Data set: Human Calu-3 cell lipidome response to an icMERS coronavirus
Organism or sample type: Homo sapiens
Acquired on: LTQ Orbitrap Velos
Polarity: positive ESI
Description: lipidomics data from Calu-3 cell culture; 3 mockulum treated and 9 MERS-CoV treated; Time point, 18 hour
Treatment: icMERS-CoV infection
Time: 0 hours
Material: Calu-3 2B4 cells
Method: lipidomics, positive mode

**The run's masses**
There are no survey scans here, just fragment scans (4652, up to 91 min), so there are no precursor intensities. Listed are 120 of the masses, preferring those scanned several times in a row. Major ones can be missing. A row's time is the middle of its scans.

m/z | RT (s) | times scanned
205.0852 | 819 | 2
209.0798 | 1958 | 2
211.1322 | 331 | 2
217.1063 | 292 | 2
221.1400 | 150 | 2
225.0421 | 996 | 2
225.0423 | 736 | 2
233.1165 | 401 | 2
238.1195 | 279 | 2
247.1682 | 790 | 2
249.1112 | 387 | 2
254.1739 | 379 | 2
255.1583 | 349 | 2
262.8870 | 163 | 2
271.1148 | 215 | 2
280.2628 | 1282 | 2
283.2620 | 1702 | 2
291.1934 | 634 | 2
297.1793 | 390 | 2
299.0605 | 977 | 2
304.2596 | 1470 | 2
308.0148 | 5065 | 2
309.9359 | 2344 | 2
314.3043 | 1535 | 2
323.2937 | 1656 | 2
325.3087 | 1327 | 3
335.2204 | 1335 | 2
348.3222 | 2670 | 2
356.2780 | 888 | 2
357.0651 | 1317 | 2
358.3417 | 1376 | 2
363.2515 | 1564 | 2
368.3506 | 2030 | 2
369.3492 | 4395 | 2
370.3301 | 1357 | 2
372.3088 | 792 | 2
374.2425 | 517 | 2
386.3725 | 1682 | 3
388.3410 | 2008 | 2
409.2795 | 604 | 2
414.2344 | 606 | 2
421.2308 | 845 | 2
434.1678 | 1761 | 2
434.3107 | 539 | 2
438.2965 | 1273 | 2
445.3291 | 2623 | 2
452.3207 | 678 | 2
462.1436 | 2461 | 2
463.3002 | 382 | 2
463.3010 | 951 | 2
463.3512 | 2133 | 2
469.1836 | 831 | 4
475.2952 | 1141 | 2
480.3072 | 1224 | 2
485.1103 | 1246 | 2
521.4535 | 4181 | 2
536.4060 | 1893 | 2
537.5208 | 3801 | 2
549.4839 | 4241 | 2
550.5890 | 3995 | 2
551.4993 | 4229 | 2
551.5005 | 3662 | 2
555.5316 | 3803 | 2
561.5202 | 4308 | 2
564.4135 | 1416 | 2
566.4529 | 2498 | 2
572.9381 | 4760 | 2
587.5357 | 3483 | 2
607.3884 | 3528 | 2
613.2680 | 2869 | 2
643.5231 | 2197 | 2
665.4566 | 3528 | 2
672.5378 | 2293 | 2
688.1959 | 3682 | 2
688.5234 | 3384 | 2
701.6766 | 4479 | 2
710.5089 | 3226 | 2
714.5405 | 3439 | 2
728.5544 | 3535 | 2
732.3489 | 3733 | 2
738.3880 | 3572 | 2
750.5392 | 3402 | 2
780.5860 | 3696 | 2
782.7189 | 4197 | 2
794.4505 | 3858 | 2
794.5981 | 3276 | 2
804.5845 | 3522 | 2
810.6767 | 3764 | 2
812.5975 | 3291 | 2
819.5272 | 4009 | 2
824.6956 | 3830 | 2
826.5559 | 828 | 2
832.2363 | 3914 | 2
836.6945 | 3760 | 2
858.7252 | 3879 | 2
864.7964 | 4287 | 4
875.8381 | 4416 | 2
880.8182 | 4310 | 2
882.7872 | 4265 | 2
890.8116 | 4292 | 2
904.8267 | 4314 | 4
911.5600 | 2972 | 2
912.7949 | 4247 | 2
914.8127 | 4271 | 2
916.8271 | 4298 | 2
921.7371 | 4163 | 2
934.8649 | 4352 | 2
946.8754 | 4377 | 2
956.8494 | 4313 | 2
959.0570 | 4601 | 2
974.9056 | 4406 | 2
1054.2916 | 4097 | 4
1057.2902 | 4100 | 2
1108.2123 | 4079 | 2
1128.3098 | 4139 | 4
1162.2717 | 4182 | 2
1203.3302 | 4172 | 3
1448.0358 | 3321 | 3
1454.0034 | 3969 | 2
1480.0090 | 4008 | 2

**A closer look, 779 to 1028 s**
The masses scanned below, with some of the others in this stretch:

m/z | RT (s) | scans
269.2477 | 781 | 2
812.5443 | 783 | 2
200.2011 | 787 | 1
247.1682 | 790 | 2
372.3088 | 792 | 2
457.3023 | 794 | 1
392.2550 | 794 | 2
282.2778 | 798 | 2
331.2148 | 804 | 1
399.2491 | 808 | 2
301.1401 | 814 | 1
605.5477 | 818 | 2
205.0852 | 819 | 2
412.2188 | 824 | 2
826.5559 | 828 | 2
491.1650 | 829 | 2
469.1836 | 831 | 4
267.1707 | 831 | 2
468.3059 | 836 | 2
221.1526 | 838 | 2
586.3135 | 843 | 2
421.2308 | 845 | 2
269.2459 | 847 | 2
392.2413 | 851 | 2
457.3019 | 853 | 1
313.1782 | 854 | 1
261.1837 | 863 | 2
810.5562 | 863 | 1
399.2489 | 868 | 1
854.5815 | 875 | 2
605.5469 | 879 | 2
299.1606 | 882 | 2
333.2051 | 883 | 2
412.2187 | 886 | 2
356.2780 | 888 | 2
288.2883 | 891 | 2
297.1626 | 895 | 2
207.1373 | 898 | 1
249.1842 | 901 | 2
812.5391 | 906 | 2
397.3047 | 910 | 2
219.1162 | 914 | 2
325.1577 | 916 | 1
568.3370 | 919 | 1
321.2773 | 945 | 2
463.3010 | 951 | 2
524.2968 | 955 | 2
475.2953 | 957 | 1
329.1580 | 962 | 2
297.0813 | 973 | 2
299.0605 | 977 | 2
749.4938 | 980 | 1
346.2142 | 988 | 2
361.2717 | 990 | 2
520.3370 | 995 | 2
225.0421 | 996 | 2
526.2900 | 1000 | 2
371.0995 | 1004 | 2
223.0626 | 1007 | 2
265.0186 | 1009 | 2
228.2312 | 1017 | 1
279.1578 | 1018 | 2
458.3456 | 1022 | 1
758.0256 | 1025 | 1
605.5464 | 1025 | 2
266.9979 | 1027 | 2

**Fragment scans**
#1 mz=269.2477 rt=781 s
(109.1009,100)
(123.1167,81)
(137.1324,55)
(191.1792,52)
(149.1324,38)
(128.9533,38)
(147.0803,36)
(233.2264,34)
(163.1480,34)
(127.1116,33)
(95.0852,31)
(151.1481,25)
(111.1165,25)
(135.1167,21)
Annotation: Likely formula C17H32O2 ([M+H]+, ion C17H33O2+). Estimated probability 0.85.
Peak assignments:
- 95.0852 C7H11+ (C10H22O2 lost)
- 109.1009 C8H13+ (C9H20O2 lost)
- 111.1165 C8H15+ (C9H18O2 lost)
- 123.1167 C9H15+ (C8H18O2 lost)
- 127.1116 C8H15O+ (C9H18O lost)
- 135.1167 C10H15+
- 137.1324 C10H17+ (C7H16O2 lost)
- 151.1481 C11H19+ (C6H14O2 lost)
- 191.1792 C14H23+
- 233.2264 C17H29+ (2 H2O lost)

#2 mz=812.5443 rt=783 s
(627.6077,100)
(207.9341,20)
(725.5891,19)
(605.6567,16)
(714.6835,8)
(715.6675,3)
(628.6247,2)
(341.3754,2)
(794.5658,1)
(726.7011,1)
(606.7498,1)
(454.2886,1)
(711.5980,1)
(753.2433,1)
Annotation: Best ion formula, uncertain: C44H79NO10P+. Estimated probability 0.52.
Peak assignments:
- 627.6077 C43H79O2+ (CNO8P lost)

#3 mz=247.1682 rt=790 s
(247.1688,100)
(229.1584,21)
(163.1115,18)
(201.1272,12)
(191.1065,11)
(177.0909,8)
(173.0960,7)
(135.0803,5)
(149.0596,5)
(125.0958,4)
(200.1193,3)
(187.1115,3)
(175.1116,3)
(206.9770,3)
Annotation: Likely formula C16H22O2 ([M+H]+, ion C16H23O2+). Estimated probability 0.94.
Peak assignments:
- 125.0958 C8H13O+ (C8H10O lost)
- 135.0803 C9H11O+ (C7H12O lost)
- 149.0596 C9H9O2+ (C7H14 lost)
- 163.1115 C11H15O+ (C5H8O lost)
- 173.0960 C12H13O+ (C4H10O lost)
- 175.1116 C12H15O+ (C4H8O lost)
- 177.0909 C11H13O2+ (C5H10 lost)
- 187.1115 C13H15O+ (C3H8O lost)
- 191.1065 C12H15O2+ (C4H8 lost)
- 200.1193 C14H16O+•
- 201.1272 C14H17O+ (C2H6O lost)
- 229.1584 C16H21O+ (H2O lost)
- 247.1688 C16H23O2+ (precursor)

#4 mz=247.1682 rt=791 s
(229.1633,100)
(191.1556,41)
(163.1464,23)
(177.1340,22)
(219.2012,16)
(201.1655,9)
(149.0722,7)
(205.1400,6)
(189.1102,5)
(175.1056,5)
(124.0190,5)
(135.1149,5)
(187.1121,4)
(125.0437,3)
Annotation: Ion formula C16H23O2+; adduct and structure open. This scan alone may not settle the call. Some main peaks are unassigned, so the spectrum may be mixed.

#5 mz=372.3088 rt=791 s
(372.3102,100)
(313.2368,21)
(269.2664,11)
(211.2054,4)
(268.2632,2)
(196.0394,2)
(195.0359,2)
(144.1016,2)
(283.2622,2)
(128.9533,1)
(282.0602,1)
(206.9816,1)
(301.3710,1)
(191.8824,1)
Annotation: Ion formula C21H42NO4+; adduct and structure open. Estimated probability 0.99.
Peak assignments:
- 144.1016 C7H14NO2+
- 211.2054 C14H27O+ (C7H15NO3 lost)
- 268.2632 C17H34NO+ (C4H8O3 lost)
- 283.2622 C18H35O2+ (C3H7NO2 lost)
- 313.2368 C18H33O4+ (C3H9N lost)
- 372.3102 C21H42NO4+ (precursor)

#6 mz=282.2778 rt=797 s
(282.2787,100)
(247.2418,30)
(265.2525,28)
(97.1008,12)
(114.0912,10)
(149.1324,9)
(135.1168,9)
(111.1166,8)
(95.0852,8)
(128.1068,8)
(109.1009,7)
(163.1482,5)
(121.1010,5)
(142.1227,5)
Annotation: C18H35NO, seen as [M+H]+: FA 18:1 amide.
Peak assignments:
- 95.0852 C7H11+ (C11H25NO lost)
- 97.1008 C7H13+ (C11H23NO lost)
- 109.1009 C8H13+ (C10H23NO lost)
- 111.1166 C8H15+ (C10H21NO lost)
- 114.0912 C6H12NO+ (C12H24 lost)
- 121.1010 C9H13+
- 128.1068 C7H14NO+ (C11H22 lost)
- 135.1168 C10H15+
- 142.1227 C8H16NO+ (C10H20 lost)
- 149.1324 C11H17+
- 247.2418 C18H31+ (H2O + NH3 lost)
- 265.2525 C18H33O+ (NH3 lost)
- 282.2787 C18H36NO+ (precursor)

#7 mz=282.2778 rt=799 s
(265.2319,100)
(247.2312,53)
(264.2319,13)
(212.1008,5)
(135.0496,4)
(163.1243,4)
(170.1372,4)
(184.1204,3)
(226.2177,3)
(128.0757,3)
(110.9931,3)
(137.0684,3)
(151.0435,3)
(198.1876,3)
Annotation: Best ion formula, uncertain: C18H36NO+. Some main peaks are unassigned, so the spectrum may be mixed.

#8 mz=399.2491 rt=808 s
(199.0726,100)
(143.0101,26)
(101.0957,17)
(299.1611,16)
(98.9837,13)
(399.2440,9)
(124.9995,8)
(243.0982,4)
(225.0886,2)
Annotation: Level 2: Tri(butoxyethyl)phosphate | C18H39O7P | [M+H]+ | CCCCOCCOP(=O)(OCCOCCCC)OCCOCCCC.
Peak assignments:
- 124.9995 C2H6O4P+
- 143.0101 C2H8O5P+
- 199.0726 C6H16O5P+
- 225.0886 C8H18O5P+ (C10H22O2 lost)
- 243.0982 C8H20O6P+ (C10H20O lost)
- 299.1611 C12H28O6P+ (C6H12O lost)

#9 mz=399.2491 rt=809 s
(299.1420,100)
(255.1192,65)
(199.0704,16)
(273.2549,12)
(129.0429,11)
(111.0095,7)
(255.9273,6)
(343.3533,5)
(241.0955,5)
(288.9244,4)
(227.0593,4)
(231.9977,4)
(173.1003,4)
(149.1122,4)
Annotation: Ion formula C18H40O7P+; adduct and structure open. This scan alone may not settle the call. Some main peaks are unassigned, so the spectrum may be mixed.

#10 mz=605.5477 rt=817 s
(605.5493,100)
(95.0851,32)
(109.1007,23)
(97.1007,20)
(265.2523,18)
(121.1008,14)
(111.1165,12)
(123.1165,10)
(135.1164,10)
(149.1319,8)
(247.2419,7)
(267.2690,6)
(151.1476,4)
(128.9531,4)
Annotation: Likely formula C39H74O5 ([M+H-H2O]+, ion C39H73O4+). Estimated probability 0.93.
Peak assignments:
- 95.0851 C7H11+
- 97.1007 C7H13+
- 109.1007 C8H13+
- 111.1165 C8H15+
- 121.1008 C9H13+
- 123.1165 C9H15+
- 135.1164 C10H15+
- 149.1319 C11H17+
- 151.1476 C11H19+
- 247.2419 C18H31+
- 265.2523 C18H33O+
- 267.2690 C18H35O+
- 605.5493 C39H73O4+ (precursor)

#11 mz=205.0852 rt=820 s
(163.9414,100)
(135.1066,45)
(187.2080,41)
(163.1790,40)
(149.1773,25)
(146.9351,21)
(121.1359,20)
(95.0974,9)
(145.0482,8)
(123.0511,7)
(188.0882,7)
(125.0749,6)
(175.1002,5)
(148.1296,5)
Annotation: Ion formula C12H13O3+; adduct and structure open. This scan alone may not settle the call. Some main peaks are unassigned, so the spectrum may be mixed.

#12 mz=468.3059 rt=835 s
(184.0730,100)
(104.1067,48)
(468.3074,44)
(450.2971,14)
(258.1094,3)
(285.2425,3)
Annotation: Fragments are those of a lysophosphatidylcholine. Mass fits LPC 14:0, C22H46NO7P, as [M+H]+.
Peak assignments:
- 104.1067 C5H14NO+
- 184.0730 C5H15NO4P+
- 450.2971 C22H45NO6P+ (H2O lost)
- 468.3074 C22H47NO7P+ (precursor)

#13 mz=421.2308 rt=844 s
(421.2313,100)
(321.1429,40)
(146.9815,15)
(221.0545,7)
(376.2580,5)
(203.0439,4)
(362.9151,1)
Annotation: Likely formula C18H39O7P ([M+Na]+, ion C18H39NaO7P+). Estimated probability 0.99.
Peak assignments:
- 146.9815 C2H5NaO4P+
- 203.0439 C6H13NaO4P+
- 221.0545 C6H15NaO5P+
- 321.1429 C12H27NaO6P+ (C6H12O lost)
- 421.2313 C18H39NaO7P+ (precursor)
Structure candidates for C18H39O7P [M+Na]+, most likely first:
- Tri(butoxyethyl)phosphate, CCCCOCCOP(=O)(OCCOCCCC)OCCOCCCC 17%
- something else 83%

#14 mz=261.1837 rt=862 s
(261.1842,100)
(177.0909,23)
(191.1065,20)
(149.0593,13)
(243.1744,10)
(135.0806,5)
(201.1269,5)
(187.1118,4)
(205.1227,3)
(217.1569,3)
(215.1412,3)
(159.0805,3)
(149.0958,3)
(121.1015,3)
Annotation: Likely formula C17H24O2 ([M+H]+, ion C17H25O2+). Estimated probability 0.84.
Peak assignments:
- 121.1015 C9H13+ (C8H12O2 lost)
- 135.0806 C9H11O+ (C8H14O lost)
- 149.0593 C9H9O2+ (C8H16 lost)
- 149.0958 C10H13O+ (C7H12O lost)
- 159.0805 C11H11O+ (C6H14O lost)
- 177.0909 C11H13O2+ (C6H12 lost)
- 187.1118 C13H15O+ (C4H10O lost)
- 191.1065 C12H15O2+ (C5H10 lost)
- 201.1269 C14H17O+ (C3H8O lost)
- 205.1227 C13H17O2+ (C4H8 lost)
- 243.1744 C17H23O+ (H2O lost)
- 261.1842 C17H25O2+ (precursor)

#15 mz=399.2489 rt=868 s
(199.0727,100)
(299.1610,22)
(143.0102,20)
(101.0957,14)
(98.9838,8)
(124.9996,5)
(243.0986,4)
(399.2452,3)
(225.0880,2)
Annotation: C18H39O7P, seen as [M+H]+. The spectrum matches Tri(butoxyethyl)phosphate, CCCCOCCOP(=O)(OCCOCCCC)OCCOCCCC (MSI level 2).
Peak assignments:
- 98.9838 H4O4P+
- 101.0957 C6H13O+
- 124.9996 C2H6O4P+
- 143.0102 C2H8O5P+
- 199.0727 C6H16O5P+
- 225.0880 C8H18O5P+ (C10H22O2 lost)
- 243.0986 C8H20O6P+ (C10H20O lost)
- 299.1610 C12H28O6P+ (C6H12O lost)
- 399.2452 C18H40O7P+ (precursor)

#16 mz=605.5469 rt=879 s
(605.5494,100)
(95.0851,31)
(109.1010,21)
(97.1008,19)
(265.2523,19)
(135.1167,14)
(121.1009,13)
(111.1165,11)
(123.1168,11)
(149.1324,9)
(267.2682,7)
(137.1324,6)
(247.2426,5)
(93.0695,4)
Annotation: Likely formula C39H74O5 ([M+H-H2O]+, ion C39H73O4+). Estimated probability 0.94.
Peak assignments:
- 93.0695 C7H9+
- 95.0851 C7H11+
- 97.1008 C7H13+
- 109.1010 C8H13+
- 111.1165 C8H15+
- 121.1009 C9H13+
- 123.1168 C9H15+
- 135.1167 C10H15+
- 137.1324 C10H17+
- 149.1324 C11H17+
- 247.2426 C18H31+
- 265.2523 C18H33O+
- 267.2682 C18H35O+
- 605.5494 C39H73O4+ (precursor)

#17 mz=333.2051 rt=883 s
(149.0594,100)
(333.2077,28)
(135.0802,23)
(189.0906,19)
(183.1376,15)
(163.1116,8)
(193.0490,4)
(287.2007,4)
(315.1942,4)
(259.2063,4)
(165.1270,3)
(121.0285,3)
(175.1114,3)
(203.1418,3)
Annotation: Ion formula C20H29O4+; adduct and structure open. Estimated probability 0.99.
Peak assignments:
- 135.0802 C9H11O+ (C11H18O3 lost)
- 149.0594 C9H9O2+ (C11H20O2 lost)
- 163.1116 C11H15O+ (C9H14O3 lost)
- 183.1376 C11H19O2+ (C9H10O2 lost)
- 189.0906 C12H13O2+ (C8H16O2 lost)
- 193.0490 C10H9O4+ (C10H20 lost)
- 287.2007 C19H27O2+ (CH2O2 lost)
- 315.1942 C20H27O3+ (H2O lost)
- 333.2077 C20H29O4+ (precursor)

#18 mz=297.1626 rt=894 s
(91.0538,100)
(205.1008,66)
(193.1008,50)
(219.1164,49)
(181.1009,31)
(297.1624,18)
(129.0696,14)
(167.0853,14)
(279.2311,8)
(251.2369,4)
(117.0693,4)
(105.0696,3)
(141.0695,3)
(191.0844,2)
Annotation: Ion formula C23H21+; adduct and structure open. Estimated probability 0.94.
Peak assignments:
- 91.0538 C7H7+
- 129.0696 C10H9+ (C13H12 lost)
- 167.0853 C13H11+ (C10H10 lost)
- 181.1009 C14H13+ (C9H8 lost)
- 193.1008 C15H13+ (C8H8 lost)
- 205.1008 C16H13+ (C7H8 lost)
- 219.1164 C17H15+ (C6H6 lost)
- 297.1624 C23H21+ (precursor)

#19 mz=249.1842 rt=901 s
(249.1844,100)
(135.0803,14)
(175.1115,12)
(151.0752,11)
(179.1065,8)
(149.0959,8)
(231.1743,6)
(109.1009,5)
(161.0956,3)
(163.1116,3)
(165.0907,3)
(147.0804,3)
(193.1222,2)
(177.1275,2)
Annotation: Likely formula C16H24O2 ([M+H]+, ion C16H25O2+). Estimated probability 0.97.
Peak assignments:
- 109.1009 C8H13+ (C8H12O2 lost)
- 135.0803 C9H11O+ (C7H14O lost)
- 147.0804 C10H11O+ (C6H14O lost)
- 149.0959 C10H13O+ (C6H12O lost)
- 151.0752 C9H11O2+ (C7H14 lost)
- 161.0956 C11H13O+ (C5H12O lost)
- 163.1116 C11H15O+ (C5H10O lost)
- 165.0907 C10H13O2+ (C6H12 lost)
- 175.1115 C12H15O+ (C4H10O lost)
- 177.1275 C12H17O+ (C4H8O lost)
- 179.1065 C11H15O2+ (C5H10 lost)
- 193.1222 C12H17O2+ (C4H8 lost)
- 231.1743 C16H23O+ (H2O lost)
- 249.1844 C16H25O2+ (precursor)

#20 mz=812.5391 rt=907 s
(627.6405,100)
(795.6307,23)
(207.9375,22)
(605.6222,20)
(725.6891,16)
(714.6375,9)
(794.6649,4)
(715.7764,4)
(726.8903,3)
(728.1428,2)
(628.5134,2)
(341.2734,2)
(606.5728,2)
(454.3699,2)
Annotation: Best ion formula, uncertain: C44H79NO10P+. Some main peaks are unassigned, so the spectrum may be mixed.

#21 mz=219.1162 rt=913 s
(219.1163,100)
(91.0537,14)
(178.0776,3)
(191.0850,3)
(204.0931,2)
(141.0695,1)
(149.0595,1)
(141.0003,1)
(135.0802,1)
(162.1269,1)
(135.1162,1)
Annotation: Best ion formula, uncertain: C17H15+. Estimated probability 0.51.
Peak assignments:
- 91.0537 C7H7+ (C10H8 lost)
- 141.0695 C11H9+ (C6H6 lost)
- 178.0776 C14H10+•
- 191.0850 C15H11+ (C2H4 lost)
- 204.0931 C16H12+•
- 219.1163 C17H15+ (precursor)

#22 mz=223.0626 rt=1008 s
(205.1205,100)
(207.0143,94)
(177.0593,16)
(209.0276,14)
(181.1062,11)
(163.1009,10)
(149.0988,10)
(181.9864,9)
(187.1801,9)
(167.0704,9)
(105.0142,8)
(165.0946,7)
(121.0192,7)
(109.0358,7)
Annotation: Likely siloxane background ion. This scan alone may not settle the call. Estimated probability 0.93.

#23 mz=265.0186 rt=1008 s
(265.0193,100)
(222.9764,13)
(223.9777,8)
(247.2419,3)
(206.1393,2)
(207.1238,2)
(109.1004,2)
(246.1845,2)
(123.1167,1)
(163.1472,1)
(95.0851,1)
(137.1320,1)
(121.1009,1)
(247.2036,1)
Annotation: No formula scored well. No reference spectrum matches.

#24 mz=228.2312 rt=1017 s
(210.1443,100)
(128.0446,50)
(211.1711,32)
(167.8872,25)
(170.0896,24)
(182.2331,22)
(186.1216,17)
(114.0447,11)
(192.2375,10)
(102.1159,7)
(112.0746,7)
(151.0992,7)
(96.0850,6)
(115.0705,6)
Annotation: Best ion formula, uncertain: C14H30NO+. Some main peaks are unassigned, so the spectrum may be mixed.

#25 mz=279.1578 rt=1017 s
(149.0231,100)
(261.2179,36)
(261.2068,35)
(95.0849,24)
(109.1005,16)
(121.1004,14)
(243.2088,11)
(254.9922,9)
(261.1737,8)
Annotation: Ion formula C16H23O4+; adduct and structure open. This scan alone may not settle the call. Estimated probability 0.92.
Peak assignments:
- 95.0849 C7H11+ (C9H12O4 lost)
- 109.1005 C8H13+ (C8H10O4 lost)
- 121.1004 C9H13+ (C7H10O4 lost)
- 149.0231 C8H5O3+ (C8H18O lost)

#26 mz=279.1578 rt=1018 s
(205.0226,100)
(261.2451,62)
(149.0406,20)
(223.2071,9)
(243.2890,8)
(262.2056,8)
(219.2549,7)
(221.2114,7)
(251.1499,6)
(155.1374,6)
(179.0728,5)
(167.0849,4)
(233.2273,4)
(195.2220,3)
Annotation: Best ion formula, uncertain: C16H23O4+. This scan alone may not settle the call. Some main peaks are unassigned, so the spectrum may be mixed.

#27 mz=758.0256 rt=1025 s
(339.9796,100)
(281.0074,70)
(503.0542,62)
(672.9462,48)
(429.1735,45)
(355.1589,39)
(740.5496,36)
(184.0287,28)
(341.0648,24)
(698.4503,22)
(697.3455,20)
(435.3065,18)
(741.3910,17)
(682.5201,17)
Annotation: Likely siloxane background ion. This scan alone may not settle the call. Estimated probability 0.93.

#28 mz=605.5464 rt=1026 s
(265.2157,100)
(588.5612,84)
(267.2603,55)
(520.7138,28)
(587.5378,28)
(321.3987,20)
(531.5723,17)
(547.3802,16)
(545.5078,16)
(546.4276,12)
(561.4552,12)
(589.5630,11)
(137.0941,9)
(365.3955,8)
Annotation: Best ion formula, uncertain: C39H73O4+.

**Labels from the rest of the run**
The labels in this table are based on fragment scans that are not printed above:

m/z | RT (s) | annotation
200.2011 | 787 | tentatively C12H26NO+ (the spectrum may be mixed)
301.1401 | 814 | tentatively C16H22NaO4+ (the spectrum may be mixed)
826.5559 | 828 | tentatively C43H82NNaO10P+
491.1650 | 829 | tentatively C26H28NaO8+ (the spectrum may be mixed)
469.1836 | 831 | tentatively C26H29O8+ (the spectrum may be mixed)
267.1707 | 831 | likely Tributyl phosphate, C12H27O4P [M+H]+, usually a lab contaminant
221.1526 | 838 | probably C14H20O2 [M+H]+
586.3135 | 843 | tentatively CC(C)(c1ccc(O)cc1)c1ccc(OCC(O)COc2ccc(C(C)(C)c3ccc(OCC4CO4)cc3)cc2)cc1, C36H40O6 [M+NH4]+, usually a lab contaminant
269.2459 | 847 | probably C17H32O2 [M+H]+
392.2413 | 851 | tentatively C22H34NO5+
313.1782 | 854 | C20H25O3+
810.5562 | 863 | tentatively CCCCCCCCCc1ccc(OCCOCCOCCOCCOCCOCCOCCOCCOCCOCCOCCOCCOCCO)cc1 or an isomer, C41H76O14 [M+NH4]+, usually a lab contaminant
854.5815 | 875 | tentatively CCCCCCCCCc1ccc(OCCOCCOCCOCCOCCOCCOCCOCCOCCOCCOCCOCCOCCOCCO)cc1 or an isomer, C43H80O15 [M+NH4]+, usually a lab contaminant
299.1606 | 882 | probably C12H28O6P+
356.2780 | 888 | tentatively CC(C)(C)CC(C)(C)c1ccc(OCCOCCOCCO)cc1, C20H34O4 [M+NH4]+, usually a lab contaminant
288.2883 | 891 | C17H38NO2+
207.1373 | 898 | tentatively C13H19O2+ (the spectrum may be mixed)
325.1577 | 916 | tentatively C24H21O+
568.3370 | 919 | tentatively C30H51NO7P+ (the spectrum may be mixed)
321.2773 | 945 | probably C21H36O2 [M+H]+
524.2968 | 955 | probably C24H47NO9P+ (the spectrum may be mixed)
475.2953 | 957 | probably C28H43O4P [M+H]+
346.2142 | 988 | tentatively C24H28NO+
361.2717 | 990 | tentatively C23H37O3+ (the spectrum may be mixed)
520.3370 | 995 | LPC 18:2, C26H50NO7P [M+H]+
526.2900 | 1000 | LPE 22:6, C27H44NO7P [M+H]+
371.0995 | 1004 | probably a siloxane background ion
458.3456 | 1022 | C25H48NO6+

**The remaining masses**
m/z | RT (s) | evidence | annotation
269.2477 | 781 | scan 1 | probably C17H32O2 [M+H]+
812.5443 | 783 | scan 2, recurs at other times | tentatively C44H79NO10P+ (perhaps background, or a peak's tail)
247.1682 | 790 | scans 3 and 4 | probably C16H22O2 [M+H]+
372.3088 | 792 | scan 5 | C21H42NO4+
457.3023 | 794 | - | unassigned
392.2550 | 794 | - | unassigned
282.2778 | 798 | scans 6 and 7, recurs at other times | putatively FA 18:1 amide, C18H35NO [M+H]+, usually a lab contaminant (perhaps background, or a peak's tail)
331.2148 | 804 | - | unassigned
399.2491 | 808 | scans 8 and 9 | putatively Tri(butoxyethyl)phosphate, C18H39O7P [M+H]+, usually a lab contaminant
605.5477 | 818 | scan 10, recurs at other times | probably C39H74O5 [M+H-H2O]+ (perhaps background, or a peak's tail)
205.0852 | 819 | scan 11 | probably C12H13O3+ (the spectrum may be mixed)
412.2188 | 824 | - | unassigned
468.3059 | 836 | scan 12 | LPC 14:0, C22H46NO7P [M+H]+
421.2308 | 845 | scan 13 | probably C18H39O7P [M+Na]+
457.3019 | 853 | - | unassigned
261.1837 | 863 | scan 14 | probably C17H24O2 [M+H]+
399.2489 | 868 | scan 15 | putatively Tri(butoxyethyl)phosphate, C18H39O7P [M+H]+, usually a lab contaminant
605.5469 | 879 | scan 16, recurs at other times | probably C39H74O5 [M+H-H2O]+ (perhaps background, or a peak's tail)
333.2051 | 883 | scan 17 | C20H29O4+
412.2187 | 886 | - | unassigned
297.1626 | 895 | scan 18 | C23H21+
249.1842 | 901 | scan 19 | probably C16H24O2 [M+H]+
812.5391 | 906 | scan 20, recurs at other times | tentatively C44H79NO10P+ (the spectrum may be mixed) (perhaps background, or a peak's tail)
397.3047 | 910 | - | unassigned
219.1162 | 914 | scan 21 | tentatively C17H15+
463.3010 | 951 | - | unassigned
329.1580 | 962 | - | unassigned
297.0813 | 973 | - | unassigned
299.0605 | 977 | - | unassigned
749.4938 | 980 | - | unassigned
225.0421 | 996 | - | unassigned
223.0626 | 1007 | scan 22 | probably a siloxane background ion
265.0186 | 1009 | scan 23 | unassigned
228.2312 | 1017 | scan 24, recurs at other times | tentatively C14H30NO+ (the spectrum may be mixed) (perhaps background, or a peak's tail)
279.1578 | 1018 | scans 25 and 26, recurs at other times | probably C16H23O4+ (perhaps background, or a peak's tail)
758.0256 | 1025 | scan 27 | probably a siloxane background ion
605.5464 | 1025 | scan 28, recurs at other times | tentatively C39H73O4+ (perhaps background, or a peak's tail)
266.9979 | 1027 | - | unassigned